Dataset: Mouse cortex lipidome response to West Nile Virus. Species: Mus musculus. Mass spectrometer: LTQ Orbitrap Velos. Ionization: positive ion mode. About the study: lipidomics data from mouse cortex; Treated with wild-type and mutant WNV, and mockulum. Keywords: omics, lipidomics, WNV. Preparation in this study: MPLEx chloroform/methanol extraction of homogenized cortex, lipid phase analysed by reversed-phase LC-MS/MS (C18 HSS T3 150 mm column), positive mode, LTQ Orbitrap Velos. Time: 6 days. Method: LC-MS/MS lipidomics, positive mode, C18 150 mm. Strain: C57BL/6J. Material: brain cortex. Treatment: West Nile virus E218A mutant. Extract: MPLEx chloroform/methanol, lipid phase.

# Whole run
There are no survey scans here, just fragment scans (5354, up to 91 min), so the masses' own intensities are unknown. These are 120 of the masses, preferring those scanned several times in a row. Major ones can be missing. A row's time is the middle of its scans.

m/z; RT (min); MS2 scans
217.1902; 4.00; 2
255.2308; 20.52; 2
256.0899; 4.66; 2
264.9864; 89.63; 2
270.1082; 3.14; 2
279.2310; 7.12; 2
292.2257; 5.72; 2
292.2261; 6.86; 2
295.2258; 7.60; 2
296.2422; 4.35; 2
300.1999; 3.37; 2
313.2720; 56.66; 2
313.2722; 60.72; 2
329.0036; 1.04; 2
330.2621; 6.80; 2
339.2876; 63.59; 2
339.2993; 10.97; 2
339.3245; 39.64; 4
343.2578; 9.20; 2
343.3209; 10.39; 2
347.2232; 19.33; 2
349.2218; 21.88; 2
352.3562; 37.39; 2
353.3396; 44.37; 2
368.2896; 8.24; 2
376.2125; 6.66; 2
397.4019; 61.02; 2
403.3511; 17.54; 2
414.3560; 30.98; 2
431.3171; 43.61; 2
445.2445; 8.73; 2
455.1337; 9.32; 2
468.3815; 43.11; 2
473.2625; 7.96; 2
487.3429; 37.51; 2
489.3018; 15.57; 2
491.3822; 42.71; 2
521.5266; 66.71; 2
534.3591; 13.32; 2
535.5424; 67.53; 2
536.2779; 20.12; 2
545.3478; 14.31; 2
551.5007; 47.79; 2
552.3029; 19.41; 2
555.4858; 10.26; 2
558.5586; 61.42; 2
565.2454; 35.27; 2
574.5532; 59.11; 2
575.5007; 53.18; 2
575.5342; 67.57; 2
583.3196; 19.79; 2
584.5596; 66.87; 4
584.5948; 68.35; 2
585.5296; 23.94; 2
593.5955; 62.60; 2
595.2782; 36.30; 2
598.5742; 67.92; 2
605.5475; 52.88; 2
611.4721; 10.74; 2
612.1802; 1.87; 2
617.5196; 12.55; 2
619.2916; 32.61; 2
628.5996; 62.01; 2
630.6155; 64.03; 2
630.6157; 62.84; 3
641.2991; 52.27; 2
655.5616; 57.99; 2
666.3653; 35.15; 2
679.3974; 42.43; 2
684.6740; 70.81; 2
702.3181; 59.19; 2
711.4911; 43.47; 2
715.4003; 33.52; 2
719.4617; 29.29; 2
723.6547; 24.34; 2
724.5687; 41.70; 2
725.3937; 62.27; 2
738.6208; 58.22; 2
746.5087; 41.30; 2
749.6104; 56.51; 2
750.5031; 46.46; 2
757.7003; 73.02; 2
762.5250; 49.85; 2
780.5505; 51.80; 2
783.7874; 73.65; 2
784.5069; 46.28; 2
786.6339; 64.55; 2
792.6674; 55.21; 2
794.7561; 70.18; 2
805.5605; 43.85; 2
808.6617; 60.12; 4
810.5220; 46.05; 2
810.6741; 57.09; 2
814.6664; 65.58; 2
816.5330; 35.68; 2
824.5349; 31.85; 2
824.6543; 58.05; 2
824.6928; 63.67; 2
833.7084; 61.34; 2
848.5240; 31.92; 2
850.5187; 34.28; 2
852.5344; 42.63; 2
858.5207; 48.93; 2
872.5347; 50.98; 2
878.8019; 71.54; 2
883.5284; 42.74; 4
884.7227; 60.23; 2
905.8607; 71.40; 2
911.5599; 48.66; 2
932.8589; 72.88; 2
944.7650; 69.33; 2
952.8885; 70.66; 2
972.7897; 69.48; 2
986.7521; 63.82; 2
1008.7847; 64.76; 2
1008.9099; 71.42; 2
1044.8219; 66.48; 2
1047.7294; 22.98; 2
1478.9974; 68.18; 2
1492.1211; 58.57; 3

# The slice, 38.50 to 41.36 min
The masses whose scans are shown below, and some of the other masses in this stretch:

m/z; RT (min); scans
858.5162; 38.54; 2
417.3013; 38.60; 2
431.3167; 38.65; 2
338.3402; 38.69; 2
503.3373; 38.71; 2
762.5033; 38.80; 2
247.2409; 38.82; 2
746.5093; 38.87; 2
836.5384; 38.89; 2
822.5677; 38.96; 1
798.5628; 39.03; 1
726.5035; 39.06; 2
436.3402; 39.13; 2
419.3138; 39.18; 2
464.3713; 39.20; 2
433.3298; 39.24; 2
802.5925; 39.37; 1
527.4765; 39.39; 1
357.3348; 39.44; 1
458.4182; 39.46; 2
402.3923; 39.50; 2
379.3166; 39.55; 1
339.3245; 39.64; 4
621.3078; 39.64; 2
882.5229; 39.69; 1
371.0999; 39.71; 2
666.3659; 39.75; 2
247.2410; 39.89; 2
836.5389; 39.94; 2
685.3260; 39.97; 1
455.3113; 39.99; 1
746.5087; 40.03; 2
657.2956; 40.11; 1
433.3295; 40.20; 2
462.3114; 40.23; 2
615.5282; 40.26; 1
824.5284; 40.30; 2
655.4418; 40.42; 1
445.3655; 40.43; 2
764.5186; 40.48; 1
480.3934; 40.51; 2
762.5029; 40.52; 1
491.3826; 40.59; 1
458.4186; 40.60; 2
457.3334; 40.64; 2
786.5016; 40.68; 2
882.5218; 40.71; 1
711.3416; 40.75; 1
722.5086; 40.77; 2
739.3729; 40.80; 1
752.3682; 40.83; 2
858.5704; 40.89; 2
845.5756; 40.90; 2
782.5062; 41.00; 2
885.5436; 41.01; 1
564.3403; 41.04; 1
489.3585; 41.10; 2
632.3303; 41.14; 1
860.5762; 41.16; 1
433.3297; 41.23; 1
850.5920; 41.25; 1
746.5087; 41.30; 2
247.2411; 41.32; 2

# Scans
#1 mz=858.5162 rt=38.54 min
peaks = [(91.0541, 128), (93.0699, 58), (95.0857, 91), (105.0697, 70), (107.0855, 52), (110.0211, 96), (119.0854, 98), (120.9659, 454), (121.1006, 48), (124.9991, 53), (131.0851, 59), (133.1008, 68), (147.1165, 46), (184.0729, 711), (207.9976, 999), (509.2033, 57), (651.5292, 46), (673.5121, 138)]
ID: Ion C46H78NNaO10P+, likely [M+Na]+ of C46H78NO10P; structure open. Class: Glycerophospholipids.
Assigned peaks:
- m/z 207.9976 C3H8NNaO6P+
- m/z 147.1165 C11H15+
- m/z 133.1008 C10H13+
- m/z 131.0851 C10H11+
- m/z 121.1006 C9H13+
- m/z 119.0854 C9H11+
- m/z 110.0211 C3H5NNaO2+
- m/z 107.0855 C8H11+
- m/z 105.0697 C8H9+
- m/z 95.0857 C7H11+
- m/z 93.0699 C7H9+
- m/z 91.0541 C7H7+

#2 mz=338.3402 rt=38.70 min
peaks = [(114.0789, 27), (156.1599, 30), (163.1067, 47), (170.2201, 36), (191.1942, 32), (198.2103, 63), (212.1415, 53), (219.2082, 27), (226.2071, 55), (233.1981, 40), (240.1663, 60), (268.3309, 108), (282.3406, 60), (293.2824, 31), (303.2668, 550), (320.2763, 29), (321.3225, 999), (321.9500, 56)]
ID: Ion formula C22H44NO+; adduct and structure open. This scan alone may not settle the call. Much of the strong signal is not assigned to this ion.

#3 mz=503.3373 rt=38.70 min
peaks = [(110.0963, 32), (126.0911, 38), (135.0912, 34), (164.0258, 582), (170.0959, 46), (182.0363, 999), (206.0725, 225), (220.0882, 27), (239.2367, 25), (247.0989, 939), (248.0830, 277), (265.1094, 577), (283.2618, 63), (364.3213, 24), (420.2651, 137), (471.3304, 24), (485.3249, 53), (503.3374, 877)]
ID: Tentative formulas, best first: C30H48ClN2O2+ 0.31. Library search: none.

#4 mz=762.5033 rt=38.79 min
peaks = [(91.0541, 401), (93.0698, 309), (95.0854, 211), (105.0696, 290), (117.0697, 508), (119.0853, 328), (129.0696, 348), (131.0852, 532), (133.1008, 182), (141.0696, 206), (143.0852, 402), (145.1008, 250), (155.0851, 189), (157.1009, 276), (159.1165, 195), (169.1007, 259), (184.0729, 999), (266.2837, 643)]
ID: Ion formula C43H73NO8P+; adduct and structure open. Class: Glycerophospholipids.
Assigned peaks:
- m/z 266.2837 C18H36N+
- m/z 184.0729 C5H15NO4P+
- m/z 169.1007 C13H13+
- m/z 159.1165 C12H15+
- m/z 157.1009 C12H13+
- m/z 155.0851 C12H11+
- m/z 145.1008 C11H13+
- m/z 143.0852 C11H11+
- m/z 141.0696 C11H9+
- m/z 133.1008 C10H13+
- m/z 131.0852 C10H11+
- m/z 129.0696 C10H9+
- m/z 119.0853 C9H11+
- m/z 117.0697 C9H9+
- m/z 105.0696 C8H9+
- m/z 95.0854 C7H11+
- m/z 93.0698 C7H9+
- m/z 91.0541 C7H7+

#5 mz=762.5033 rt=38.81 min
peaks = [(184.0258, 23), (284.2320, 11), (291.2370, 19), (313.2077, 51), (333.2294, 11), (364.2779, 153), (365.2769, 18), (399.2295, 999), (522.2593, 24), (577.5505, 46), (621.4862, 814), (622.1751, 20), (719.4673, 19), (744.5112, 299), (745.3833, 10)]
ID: [M+H]+ of PE 38:7, C43H72NO8P (rule-based lipid annotation). Only the total of carbons and double bonds is known.
Assigned peaks:
- m/z 621.4862 C41H65O4+

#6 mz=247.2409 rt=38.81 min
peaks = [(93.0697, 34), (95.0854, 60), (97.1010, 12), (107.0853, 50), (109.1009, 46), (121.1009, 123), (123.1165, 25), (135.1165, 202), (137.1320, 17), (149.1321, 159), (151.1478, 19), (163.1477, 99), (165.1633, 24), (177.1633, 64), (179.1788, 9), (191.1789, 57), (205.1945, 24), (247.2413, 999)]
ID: Ion formula C18H31+; adduct and structure open.
Assigned peaks:
- m/z 247.2413 C18H31+ (precursor)
- m/z 205.1945 C15H25+
- m/z 191.1789 C14H23+
- m/z 179.1788 C13H23+
- m/z 177.1633 C13H21+
- m/z 165.1633 C12H21+
- m/z 163.1477 C12H19+
- m/z 151.1478 C11H19+
- m/z 149.1321 C11H17+
- m/z 137.1320 C10H17+
- m/z 135.1165 C10H15+
- m/z 123.1165 C9H15+
- m/z 121.1009 C9H13+
- m/z 109.1009 C8H13+
- m/z 107.0853 C8H11+
- m/z 97.1010 C7H13+
- m/z 95.0854 C7H11+
- m/z 93.0697 C7H9+

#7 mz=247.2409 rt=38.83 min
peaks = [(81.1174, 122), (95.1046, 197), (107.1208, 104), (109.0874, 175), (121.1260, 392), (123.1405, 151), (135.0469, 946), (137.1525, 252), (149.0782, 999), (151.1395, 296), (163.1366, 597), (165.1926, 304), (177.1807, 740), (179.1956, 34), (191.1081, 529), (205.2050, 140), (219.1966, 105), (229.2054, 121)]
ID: Ion formula C18H31+; adduct and structure open. This scan alone may not settle the call. Much of the strong signal is not assigned to this ion.

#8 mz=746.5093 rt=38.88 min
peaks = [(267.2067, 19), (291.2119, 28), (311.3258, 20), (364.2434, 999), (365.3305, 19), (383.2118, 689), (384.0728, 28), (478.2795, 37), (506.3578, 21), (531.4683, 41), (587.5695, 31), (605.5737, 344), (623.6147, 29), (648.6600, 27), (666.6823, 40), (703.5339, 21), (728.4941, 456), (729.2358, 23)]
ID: Ion formula probably C43H73NO7P+. This scan alone may not settle the call.

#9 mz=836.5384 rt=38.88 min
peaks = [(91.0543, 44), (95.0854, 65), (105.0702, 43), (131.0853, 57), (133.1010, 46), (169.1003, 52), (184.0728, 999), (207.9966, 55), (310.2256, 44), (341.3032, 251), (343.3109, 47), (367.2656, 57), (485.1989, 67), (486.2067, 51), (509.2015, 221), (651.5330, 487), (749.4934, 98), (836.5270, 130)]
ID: Lipid: PS 40:6 (C46H78NO10P, [M+H]+). Sum composition; the individual chains are not resolved.
Assigned peaks:
- m/z 341.3032 C21H41O3+
- m/z 169.1003 C13H13+
- m/z 133.1010 C10H13+
- m/z 131.0853 C10H11+
- m/z 105.0702 C8H9+
- m/z 95.0854 C7H11+
- m/z 91.0543 C7H7+

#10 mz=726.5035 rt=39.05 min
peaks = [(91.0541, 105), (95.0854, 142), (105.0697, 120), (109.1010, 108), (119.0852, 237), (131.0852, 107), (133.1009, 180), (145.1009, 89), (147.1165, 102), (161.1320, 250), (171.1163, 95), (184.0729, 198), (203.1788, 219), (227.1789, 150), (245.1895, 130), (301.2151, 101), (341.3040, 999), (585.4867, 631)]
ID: Ion formula C40H73NO8P+; adduct and structure open.
Assigned peaks:
- m/z 585.4867 C38H65O4+
- m/z 341.3040 C21H41O3+
- m/z 301.2151 C20H29O2+
- m/z 245.1895 C17H25O+
- m/z 227.1789 C17H23+
- m/z 203.1788 C15H23+
- m/z 184.0729 C5H15NO4P+
- m/z 171.1163 C13H15+
- m/z 161.1320 C12H17+
- m/z 147.1165 C11H15+
- m/z 145.1009 C11H13+
- m/z 133.1009 C10H13+
- m/z 131.0852 C10H11+
- m/z 119.0852 C9H11+
- m/z 109.1010 C8H13+
- m/z 105.0697 C8H9+
- m/z 95.0854 C7H11+
- m/z 91.0541 C7H7+

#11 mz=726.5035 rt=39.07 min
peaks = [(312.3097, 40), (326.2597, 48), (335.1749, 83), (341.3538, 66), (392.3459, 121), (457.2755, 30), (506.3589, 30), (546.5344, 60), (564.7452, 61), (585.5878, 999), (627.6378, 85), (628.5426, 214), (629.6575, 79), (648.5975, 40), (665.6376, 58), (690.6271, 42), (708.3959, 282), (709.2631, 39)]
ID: Ion formula C40H73NO8P+; adduct and structure open. This scan alone may not settle the call. Much of the strong signal is not assigned to this ion.

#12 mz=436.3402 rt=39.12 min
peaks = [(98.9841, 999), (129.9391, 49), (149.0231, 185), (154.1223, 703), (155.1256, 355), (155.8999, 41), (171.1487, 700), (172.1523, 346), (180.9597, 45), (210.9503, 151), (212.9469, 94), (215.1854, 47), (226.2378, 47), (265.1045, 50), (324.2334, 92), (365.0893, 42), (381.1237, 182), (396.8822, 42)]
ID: Ion formula probably C26H46NO4+. This scan alone may not settle the call. Much of the strong signal is not assigned to this ion.

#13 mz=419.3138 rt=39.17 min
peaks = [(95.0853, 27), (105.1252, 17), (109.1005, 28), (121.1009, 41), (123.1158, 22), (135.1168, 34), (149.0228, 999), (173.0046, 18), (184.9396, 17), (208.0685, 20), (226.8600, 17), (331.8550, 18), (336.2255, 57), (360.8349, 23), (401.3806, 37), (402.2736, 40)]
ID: Ion C26H43O4+, likely [M+H]+ of C26H42O4; structure open.
Assigned peaks:
- m/z 149.0228 C8H5O3+
- m/z 121.1009 C9H13+

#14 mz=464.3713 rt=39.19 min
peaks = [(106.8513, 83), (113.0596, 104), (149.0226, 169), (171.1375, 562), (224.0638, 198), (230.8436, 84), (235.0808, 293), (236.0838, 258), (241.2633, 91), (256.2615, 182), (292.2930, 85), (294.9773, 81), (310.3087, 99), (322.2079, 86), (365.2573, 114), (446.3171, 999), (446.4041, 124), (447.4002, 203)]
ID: Ion formula C28H50NO4+; adduct and structure open. This scan alone may not settle the call.

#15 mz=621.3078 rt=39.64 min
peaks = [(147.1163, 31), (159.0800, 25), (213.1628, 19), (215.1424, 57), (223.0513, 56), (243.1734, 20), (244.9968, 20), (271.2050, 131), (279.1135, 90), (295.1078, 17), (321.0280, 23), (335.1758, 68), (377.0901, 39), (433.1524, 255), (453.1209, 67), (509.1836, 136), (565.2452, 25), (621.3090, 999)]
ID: Ion C33H51O7P2+, likely [M+H]+ of C33H50O7P2; structure open.
Assigned peaks:
- m/z 621.3090 C33H51O7P2+ (precursor)
- m/z 565.2452 C29H43O7P2+
- m/z 509.1836 C25H35O7P2+
- m/z 453.1209 C21H27O7P2+
- m/z 433.1524 C19H31O7P2+
- m/z 377.0901 C15H23O7P2+
- m/z 335.1758 C19H28O3P+
- m/z 321.0280 C11H15O7P2+
- m/z 295.1078 C15H20O4P+
- m/z 279.1135 C15H20O3P+
- m/z 271.2050 C19H27O+
- m/z 244.9968 C5H11O7P2+
- m/z 243.1734 C17H23O+
- m/z 223.0513 C11H12O3P+
- m/z 215.1424 C15H19O+
- m/z 213.1628 C16H21+
- m/z 159.0800 C11H11O+
- m/z 147.1163 C11H15+

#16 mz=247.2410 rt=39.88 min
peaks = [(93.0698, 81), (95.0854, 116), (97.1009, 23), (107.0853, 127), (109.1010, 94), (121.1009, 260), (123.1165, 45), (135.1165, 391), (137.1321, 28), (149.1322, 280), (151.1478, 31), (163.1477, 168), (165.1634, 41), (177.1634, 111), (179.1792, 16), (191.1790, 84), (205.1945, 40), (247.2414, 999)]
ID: Ion formula C18H31+; adduct and structure open.
Assigned peaks:
- m/z 247.2414 C18H31+ (precursor)
- m/z 205.1945 C15H25+
- m/z 191.1790 C14H23+
- m/z 179.1792 C13H23+
- m/z 177.1634 C13H21+
- m/z 165.1634 C12H21+
- m/z 163.1477 C12H19+
- m/z 151.1478 C11H19+
- m/z 149.1322 C11H17+
- m/z 137.1321 C10H17+
- m/z 135.1165 C10H15+
- m/z 123.1165 C9H15+
- m/z 121.1009 C9H13+
- m/z 109.1010 C8H13+
- m/z 107.0853 C8H11+
- m/z 97.1009 C7H13+
- m/z 95.0854 C7H11+
- m/z 93.0698 C7H9+

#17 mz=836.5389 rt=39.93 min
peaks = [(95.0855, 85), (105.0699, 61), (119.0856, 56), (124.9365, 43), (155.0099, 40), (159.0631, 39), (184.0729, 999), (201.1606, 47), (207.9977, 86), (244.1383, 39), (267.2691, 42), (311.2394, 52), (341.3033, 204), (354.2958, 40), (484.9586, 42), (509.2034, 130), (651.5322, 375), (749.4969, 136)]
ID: phosphatidylserine; PS 40:6; C46H78NO10P; [M+H]+. Only the total of carbons and double bonds is known.
Assigned peaks:
- m/z 341.3033 C21H41O3+
- m/z 119.0856 C9H11+
- m/z 105.0699 C8H9+
- m/z 95.0855 C7H11+

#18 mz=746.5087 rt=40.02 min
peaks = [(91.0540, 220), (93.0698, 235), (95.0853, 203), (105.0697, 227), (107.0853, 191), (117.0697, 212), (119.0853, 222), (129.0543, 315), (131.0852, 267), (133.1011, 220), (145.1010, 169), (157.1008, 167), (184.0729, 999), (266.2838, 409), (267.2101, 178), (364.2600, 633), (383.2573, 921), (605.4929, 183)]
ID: Ion formula C43H73NO7P+; adduct and structure open. Class: Glycerophospholipids.
Assigned peaks:
- m/z 605.4929 C41H65O3+
- m/z 383.2573 C25H35O3+
- m/z 364.2600 C18H39NO4P+
- m/z 267.2101 C20H27+
- m/z 266.2838 C18H36N+
- m/z 184.0729 C5H15NO4P+
- m/z 157.1008 C12H13+
- m/z 145.1010 C11H13+
- m/z 133.1011 C10H13+
- m/z 131.0852 C10H11+
- m/z 129.0543 C6H9O3+
- m/z 119.0853 C9H11+
- m/z 117.0697 C9H9+
- m/z 107.0853 C8H11+
- m/z 105.0697 C8H9+
- m/z 95.0853 C7H11+
- m/z 93.0698 C7H9+
- m/z 91.0540 C7H7+

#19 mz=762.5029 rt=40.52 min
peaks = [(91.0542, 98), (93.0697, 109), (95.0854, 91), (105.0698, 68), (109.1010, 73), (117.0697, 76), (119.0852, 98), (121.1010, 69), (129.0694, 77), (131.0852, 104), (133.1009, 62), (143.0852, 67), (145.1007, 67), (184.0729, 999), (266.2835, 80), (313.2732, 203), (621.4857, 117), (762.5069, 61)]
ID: Ion formula C43H73NO8P+; adduct and structure open.
Assigned peaks:
- m/z 762.5069 C43H73NO8P+ (precursor)
- m/z 621.4857 C41H65O4+
- m/z 313.2732 C19H37O3+
- m/z 266.2835 C18H36N+
- m/z 184.0729 C5H15NO4P+
- m/z 145.1007 C11H13+
- m/z 143.0852 C11H11+
- m/z 133.1009 C10H13+
- m/z 131.0852 C10H11+
- m/z 129.0694 C10H9+
- m/z 121.1010 C9H13+
- m/z 119.0852 C9H11+
- m/z 117.0697 C9H9+
- m/z 109.1010 C8H13+
- m/z 105.0698 C8H9+
- m/z 95.0854 C7H11+
- m/z 93.0697 C7H9+
- m/z 91.0542 C7H7+

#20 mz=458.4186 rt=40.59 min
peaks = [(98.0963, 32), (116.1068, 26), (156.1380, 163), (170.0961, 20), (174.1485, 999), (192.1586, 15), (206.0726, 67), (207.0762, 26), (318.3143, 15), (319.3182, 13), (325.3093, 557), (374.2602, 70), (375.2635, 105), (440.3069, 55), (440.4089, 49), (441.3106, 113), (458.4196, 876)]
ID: Ion C27H56NO4+, likely [M+H]+ of C27H55NO4; structure open. Class: Fatty Acyls.
Possible structures for C27H55NO4 [M+H]+ (probability):
- CCCCCCCCCCCCCCCCCC(=O)OC(C)CN(CC(C)O)CC(C)O (in silico), p=0.10
- something else, p=0.90
Assigned peaks:
- m/z 458.4196 C27H56NO4+ (precursor)
- m/z 440.4089 C27H54NO3+
- m/z 325.3093 C21H41O2+
- m/z 174.1485 C9H20NO2+
- m/z 156.1380 C9H18NO+

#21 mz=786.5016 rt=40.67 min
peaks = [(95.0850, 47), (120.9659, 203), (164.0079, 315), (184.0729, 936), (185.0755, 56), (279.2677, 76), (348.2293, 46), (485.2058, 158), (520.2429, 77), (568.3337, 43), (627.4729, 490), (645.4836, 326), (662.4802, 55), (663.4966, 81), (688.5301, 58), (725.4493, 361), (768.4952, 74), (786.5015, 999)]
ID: The ion is best explained as C45H73NO8P+.
Assigned peaks:
- m/z 786.5015 C45H73NO8P+ (precursor)
- m/z 768.4952 C45H71NO7P+
- m/z 688.5301 C45H70NO4+
- m/z 663.4966 C43H67O5+
- m/z 627.4729 C36H68O6P+
- m/z 520.2429 C27H39NO7P+
- m/z 485.2058 C27H34O6P+
- m/z 348.2293 C17H35NO4P+
- m/z 279.2677 C19H35O+
- m/z 184.0729 C5H15NO4P+
- m/z 95.0850 C7H11+

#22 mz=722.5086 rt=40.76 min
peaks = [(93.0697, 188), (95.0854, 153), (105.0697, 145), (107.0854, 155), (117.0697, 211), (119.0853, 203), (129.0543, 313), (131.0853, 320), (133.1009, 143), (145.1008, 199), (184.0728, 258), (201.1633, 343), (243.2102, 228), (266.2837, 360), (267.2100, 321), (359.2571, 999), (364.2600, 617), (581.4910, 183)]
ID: Ion formula C41H73NO7P+; adduct and structure open.
Assigned peaks:
- m/z 581.4910 C39H65O3+
- m/z 364.2600 C18H39NO4P+
- m/z 359.2571 C23H35O3+
- m/z 267.2100 C20H27+
- m/z 266.2837 C18H36N+
- m/z 243.2102 C18H27+
- m/z 201.1633 C15H21+
- m/z 184.0728 C5H15NO4P+
- m/z 145.1008 C11H13+
- m/z 133.1009 C10H13+
- m/z 131.0853 C10H11+
- m/z 129.0543 C6H9O3+
- m/z 119.0853 C9H11+
- m/z 117.0697 C9H9+
- m/z 107.0854 C8H11+
- m/z 105.0697 C8H9+
- m/z 95.0854 C7H11+
- m/z 93.0697 C7H9+

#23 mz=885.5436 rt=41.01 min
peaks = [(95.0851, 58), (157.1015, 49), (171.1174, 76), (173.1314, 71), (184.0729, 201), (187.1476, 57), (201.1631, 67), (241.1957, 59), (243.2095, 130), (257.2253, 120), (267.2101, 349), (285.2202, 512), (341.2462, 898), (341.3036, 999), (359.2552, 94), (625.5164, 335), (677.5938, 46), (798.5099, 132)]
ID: Ion C47H82O13P+, likely [M+H]+ of C47H81O13P; structure open.
Assigned peaks:
- m/z 341.3036 C21H41O3+
- m/z 341.2462 C23H33O2+
- m/z 285.2202 C20H29O+
- m/z 267.2101 C20H27+
- m/z 257.2253 C19H29+
- m/z 243.2095 C18H27+
- m/z 201.1631 C15H21+
- m/z 187.1476 C14H19+
- m/z 173.1314 C13H17+
- m/z 171.1174 C13H15+
- m/z 157.1015 C12H13+
- m/z 95.0851 C7H11+

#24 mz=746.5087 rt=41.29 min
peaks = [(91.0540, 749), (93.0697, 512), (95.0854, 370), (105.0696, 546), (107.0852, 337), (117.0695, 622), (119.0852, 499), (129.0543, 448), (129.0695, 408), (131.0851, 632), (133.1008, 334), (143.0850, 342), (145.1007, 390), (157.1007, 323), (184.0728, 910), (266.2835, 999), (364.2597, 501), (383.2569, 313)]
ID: Ion formula C43H73NO7P+; adduct and structure open.
Assigned peaks:
- m/z 383.2569 C25H35O3+
- m/z 364.2597 C18H39NO4P+
- m/z 266.2835 C18H36N+
- m/z 184.0728 C5H15NO4P+
- m/z 157.1007 C12H13+
- m/z 145.1007 C11H13+
- m/z 143.0850 C11H11+
- m/z 133.1008 C10H13+
- m/z 131.0851 C10H11+
- m/z 129.0695 C10H9+
- m/z 129.0543 C6H9O3+
- m/z 119.0852 C9H11+
- m/z 117.0695 C9H9+
- m/z 107.0852 C8H11+
- m/z 105.0696 C8H9+
- m/z 95.0854 C7H11+
- m/z 93.0697 C7H9+
- m/z 91.0540 C7H7+

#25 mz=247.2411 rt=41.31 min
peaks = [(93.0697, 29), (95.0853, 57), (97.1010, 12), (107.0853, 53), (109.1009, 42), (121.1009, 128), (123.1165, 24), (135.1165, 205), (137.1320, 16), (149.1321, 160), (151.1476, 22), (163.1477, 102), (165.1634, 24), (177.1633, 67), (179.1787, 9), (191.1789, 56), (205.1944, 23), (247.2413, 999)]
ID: Ion formula C18H31+; adduct and structure open.
Assigned peaks:
- m/z 247.2413 C18H31+ (precursor)
- m/z 205.1944 C15H25+
- m/z 191.1789 C14H23+
- m/z 179.1787 C13H23+
- m/z 177.1633 C13H21+
- m/z 165.1634 C12H21+
- m/z 163.1477 C12H19+
- m/z 151.1476 C11H19+
- m/z 149.1321 C11H17+
- m/z 137.1320 C10H17+
- m/z 135.1165 C10H15+
- m/z 123.1165 C9H15+
- m/z 121.1009 C9H13+
- m/z 109.1009 C8H13+
- m/z 107.0853 C8H11+
- m/z 97.1010 C7H13+
- m/z 95.0853 C7H11+
- m/z 93.0697 C7H9+

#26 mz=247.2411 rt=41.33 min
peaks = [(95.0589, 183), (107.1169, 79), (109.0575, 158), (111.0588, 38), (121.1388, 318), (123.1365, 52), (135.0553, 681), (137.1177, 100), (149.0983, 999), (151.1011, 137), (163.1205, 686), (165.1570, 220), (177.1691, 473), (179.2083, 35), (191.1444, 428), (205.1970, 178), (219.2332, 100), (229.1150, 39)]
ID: Ion formula C18H31+; adduct and structure open. This scan alone may not settle the call. Much of the strong signal is not assigned to this ion.

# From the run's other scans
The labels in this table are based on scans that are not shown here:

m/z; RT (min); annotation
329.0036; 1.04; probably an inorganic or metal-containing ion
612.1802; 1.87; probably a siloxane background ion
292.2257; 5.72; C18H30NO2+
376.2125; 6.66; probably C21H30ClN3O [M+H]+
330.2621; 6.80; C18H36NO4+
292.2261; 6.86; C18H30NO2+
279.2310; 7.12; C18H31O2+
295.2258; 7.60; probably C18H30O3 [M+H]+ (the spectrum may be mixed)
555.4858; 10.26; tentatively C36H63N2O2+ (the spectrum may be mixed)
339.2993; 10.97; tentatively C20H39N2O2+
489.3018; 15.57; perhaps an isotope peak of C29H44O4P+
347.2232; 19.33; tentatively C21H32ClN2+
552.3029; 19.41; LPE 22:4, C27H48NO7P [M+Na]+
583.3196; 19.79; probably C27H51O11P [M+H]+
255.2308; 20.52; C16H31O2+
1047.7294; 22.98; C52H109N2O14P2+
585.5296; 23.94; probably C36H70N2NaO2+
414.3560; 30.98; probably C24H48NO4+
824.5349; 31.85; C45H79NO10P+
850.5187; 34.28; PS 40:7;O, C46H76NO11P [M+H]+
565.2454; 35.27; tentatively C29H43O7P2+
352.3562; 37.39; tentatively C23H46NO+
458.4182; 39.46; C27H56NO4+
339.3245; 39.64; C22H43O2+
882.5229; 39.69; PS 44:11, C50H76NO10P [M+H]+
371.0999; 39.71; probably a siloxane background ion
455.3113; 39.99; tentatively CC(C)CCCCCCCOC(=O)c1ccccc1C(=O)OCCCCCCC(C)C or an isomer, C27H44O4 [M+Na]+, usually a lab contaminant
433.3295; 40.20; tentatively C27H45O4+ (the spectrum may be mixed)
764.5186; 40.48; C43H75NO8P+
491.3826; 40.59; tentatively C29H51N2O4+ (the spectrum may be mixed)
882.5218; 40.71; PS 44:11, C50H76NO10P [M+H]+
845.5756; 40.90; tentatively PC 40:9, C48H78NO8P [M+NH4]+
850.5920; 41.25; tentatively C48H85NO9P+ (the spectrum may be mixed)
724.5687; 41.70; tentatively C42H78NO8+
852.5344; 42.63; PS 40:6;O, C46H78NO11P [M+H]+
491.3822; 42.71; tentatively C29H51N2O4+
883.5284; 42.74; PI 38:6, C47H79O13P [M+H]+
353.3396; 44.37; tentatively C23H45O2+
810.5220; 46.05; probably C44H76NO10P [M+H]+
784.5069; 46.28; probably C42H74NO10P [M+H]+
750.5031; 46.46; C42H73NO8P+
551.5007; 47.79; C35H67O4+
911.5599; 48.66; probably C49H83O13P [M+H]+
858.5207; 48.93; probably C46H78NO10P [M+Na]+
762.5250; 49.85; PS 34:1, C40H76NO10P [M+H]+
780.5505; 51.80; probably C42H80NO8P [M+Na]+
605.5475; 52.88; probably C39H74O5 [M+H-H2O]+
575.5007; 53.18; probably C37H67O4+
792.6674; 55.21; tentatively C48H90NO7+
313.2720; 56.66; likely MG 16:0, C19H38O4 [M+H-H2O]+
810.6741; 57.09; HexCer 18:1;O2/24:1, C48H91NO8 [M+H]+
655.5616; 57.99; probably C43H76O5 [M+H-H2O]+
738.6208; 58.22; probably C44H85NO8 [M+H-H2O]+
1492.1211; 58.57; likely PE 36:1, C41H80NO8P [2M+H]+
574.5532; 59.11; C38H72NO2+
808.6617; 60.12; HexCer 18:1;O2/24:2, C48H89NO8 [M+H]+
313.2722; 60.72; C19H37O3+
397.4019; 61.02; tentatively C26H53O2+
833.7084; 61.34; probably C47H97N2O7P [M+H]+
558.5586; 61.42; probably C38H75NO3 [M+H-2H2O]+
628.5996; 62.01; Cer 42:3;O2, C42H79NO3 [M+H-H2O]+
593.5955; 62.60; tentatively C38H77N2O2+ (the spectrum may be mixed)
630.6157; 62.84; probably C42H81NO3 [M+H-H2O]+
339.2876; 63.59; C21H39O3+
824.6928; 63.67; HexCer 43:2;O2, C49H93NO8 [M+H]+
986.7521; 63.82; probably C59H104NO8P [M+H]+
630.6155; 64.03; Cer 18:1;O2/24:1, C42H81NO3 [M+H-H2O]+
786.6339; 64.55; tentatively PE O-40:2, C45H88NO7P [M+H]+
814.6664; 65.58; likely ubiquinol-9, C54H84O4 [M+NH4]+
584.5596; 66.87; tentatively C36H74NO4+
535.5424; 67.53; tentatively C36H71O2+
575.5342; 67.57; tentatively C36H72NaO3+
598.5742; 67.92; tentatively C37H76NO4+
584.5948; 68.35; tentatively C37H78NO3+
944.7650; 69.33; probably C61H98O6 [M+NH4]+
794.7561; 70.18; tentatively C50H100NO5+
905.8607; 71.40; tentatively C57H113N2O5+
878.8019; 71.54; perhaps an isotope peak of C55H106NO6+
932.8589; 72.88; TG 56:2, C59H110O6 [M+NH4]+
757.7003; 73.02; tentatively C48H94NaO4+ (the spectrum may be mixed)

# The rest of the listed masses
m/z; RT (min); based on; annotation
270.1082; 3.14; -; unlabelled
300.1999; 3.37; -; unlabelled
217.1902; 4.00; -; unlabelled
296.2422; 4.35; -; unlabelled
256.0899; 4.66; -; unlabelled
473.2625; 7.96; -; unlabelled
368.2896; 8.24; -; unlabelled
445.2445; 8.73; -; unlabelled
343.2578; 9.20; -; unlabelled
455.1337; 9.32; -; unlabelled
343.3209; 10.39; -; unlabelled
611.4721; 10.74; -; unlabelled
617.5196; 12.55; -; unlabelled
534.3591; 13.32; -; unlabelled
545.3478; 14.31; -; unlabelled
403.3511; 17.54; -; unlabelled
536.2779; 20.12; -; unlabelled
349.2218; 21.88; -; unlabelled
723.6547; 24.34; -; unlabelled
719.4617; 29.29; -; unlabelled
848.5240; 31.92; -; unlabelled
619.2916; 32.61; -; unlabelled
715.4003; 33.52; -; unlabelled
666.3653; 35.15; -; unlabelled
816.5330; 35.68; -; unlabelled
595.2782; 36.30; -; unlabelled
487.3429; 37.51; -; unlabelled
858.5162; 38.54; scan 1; probably C46H78NO10P [M+Na]+
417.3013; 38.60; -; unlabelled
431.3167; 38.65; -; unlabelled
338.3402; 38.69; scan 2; probably C22H44NO+ (the spectrum may be mixed)
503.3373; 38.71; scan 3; unlabelled
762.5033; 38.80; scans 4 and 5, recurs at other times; PE 38:7, C43H72NO8P [M+H]+ (perhaps background, or a peak's tail)
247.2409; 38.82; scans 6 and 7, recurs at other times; C18H31+ (perhaps background, or a peak's tail)
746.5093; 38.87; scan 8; tentatively C43H73NO7P+
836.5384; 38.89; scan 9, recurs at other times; PS 40:6, C46H78NO10P [M+H]+ (perhaps background, or a peak's tail)
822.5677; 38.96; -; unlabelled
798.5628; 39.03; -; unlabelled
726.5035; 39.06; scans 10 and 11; C40H73NO8P+
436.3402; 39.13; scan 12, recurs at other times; tentatively C26H46NO4+ (the spectrum may be mixed) (perhaps background, or a peak's tail)
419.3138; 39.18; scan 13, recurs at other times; probably C26H42O4 [M+H]+ (perhaps background, or a peak's tail)
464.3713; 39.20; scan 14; probably C28H50NO4+
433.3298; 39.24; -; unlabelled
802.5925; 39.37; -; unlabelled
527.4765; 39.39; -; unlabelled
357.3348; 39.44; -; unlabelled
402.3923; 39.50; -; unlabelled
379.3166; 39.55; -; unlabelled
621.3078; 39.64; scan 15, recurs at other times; probably C33H50O7P2 [M+H]+ (perhaps background, or a peak's tail)
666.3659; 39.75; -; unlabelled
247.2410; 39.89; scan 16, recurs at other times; C18H31+ (perhaps background, or a peak's tail)
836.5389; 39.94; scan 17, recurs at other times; PS 40:6, C46H78NO10P [M+H]+ (perhaps background, or a peak's tail)
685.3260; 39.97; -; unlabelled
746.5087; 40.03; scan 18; C43H73NO7P+
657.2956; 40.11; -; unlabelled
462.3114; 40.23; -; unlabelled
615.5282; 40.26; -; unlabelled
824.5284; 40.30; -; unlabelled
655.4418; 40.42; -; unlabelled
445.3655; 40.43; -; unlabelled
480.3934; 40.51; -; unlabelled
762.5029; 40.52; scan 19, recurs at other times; C43H73NO8P+ (perhaps background, or a peak's tail)
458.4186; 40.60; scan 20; probably C27H55NO4 [M+H]+
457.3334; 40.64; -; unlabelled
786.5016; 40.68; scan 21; C45H73NO8P+
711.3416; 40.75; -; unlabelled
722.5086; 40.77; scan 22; C41H73NO7P+
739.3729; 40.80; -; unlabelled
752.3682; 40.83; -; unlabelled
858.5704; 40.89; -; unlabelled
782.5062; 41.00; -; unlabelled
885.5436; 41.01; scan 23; probably C47H81O13P [M+H]+
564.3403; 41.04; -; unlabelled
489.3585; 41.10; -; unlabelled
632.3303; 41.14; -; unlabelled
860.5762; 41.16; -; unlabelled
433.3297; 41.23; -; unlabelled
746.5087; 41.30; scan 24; C43H73NO7P+
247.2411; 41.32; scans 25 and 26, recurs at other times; C18H31+ (perhaps background, or a peak's tail)
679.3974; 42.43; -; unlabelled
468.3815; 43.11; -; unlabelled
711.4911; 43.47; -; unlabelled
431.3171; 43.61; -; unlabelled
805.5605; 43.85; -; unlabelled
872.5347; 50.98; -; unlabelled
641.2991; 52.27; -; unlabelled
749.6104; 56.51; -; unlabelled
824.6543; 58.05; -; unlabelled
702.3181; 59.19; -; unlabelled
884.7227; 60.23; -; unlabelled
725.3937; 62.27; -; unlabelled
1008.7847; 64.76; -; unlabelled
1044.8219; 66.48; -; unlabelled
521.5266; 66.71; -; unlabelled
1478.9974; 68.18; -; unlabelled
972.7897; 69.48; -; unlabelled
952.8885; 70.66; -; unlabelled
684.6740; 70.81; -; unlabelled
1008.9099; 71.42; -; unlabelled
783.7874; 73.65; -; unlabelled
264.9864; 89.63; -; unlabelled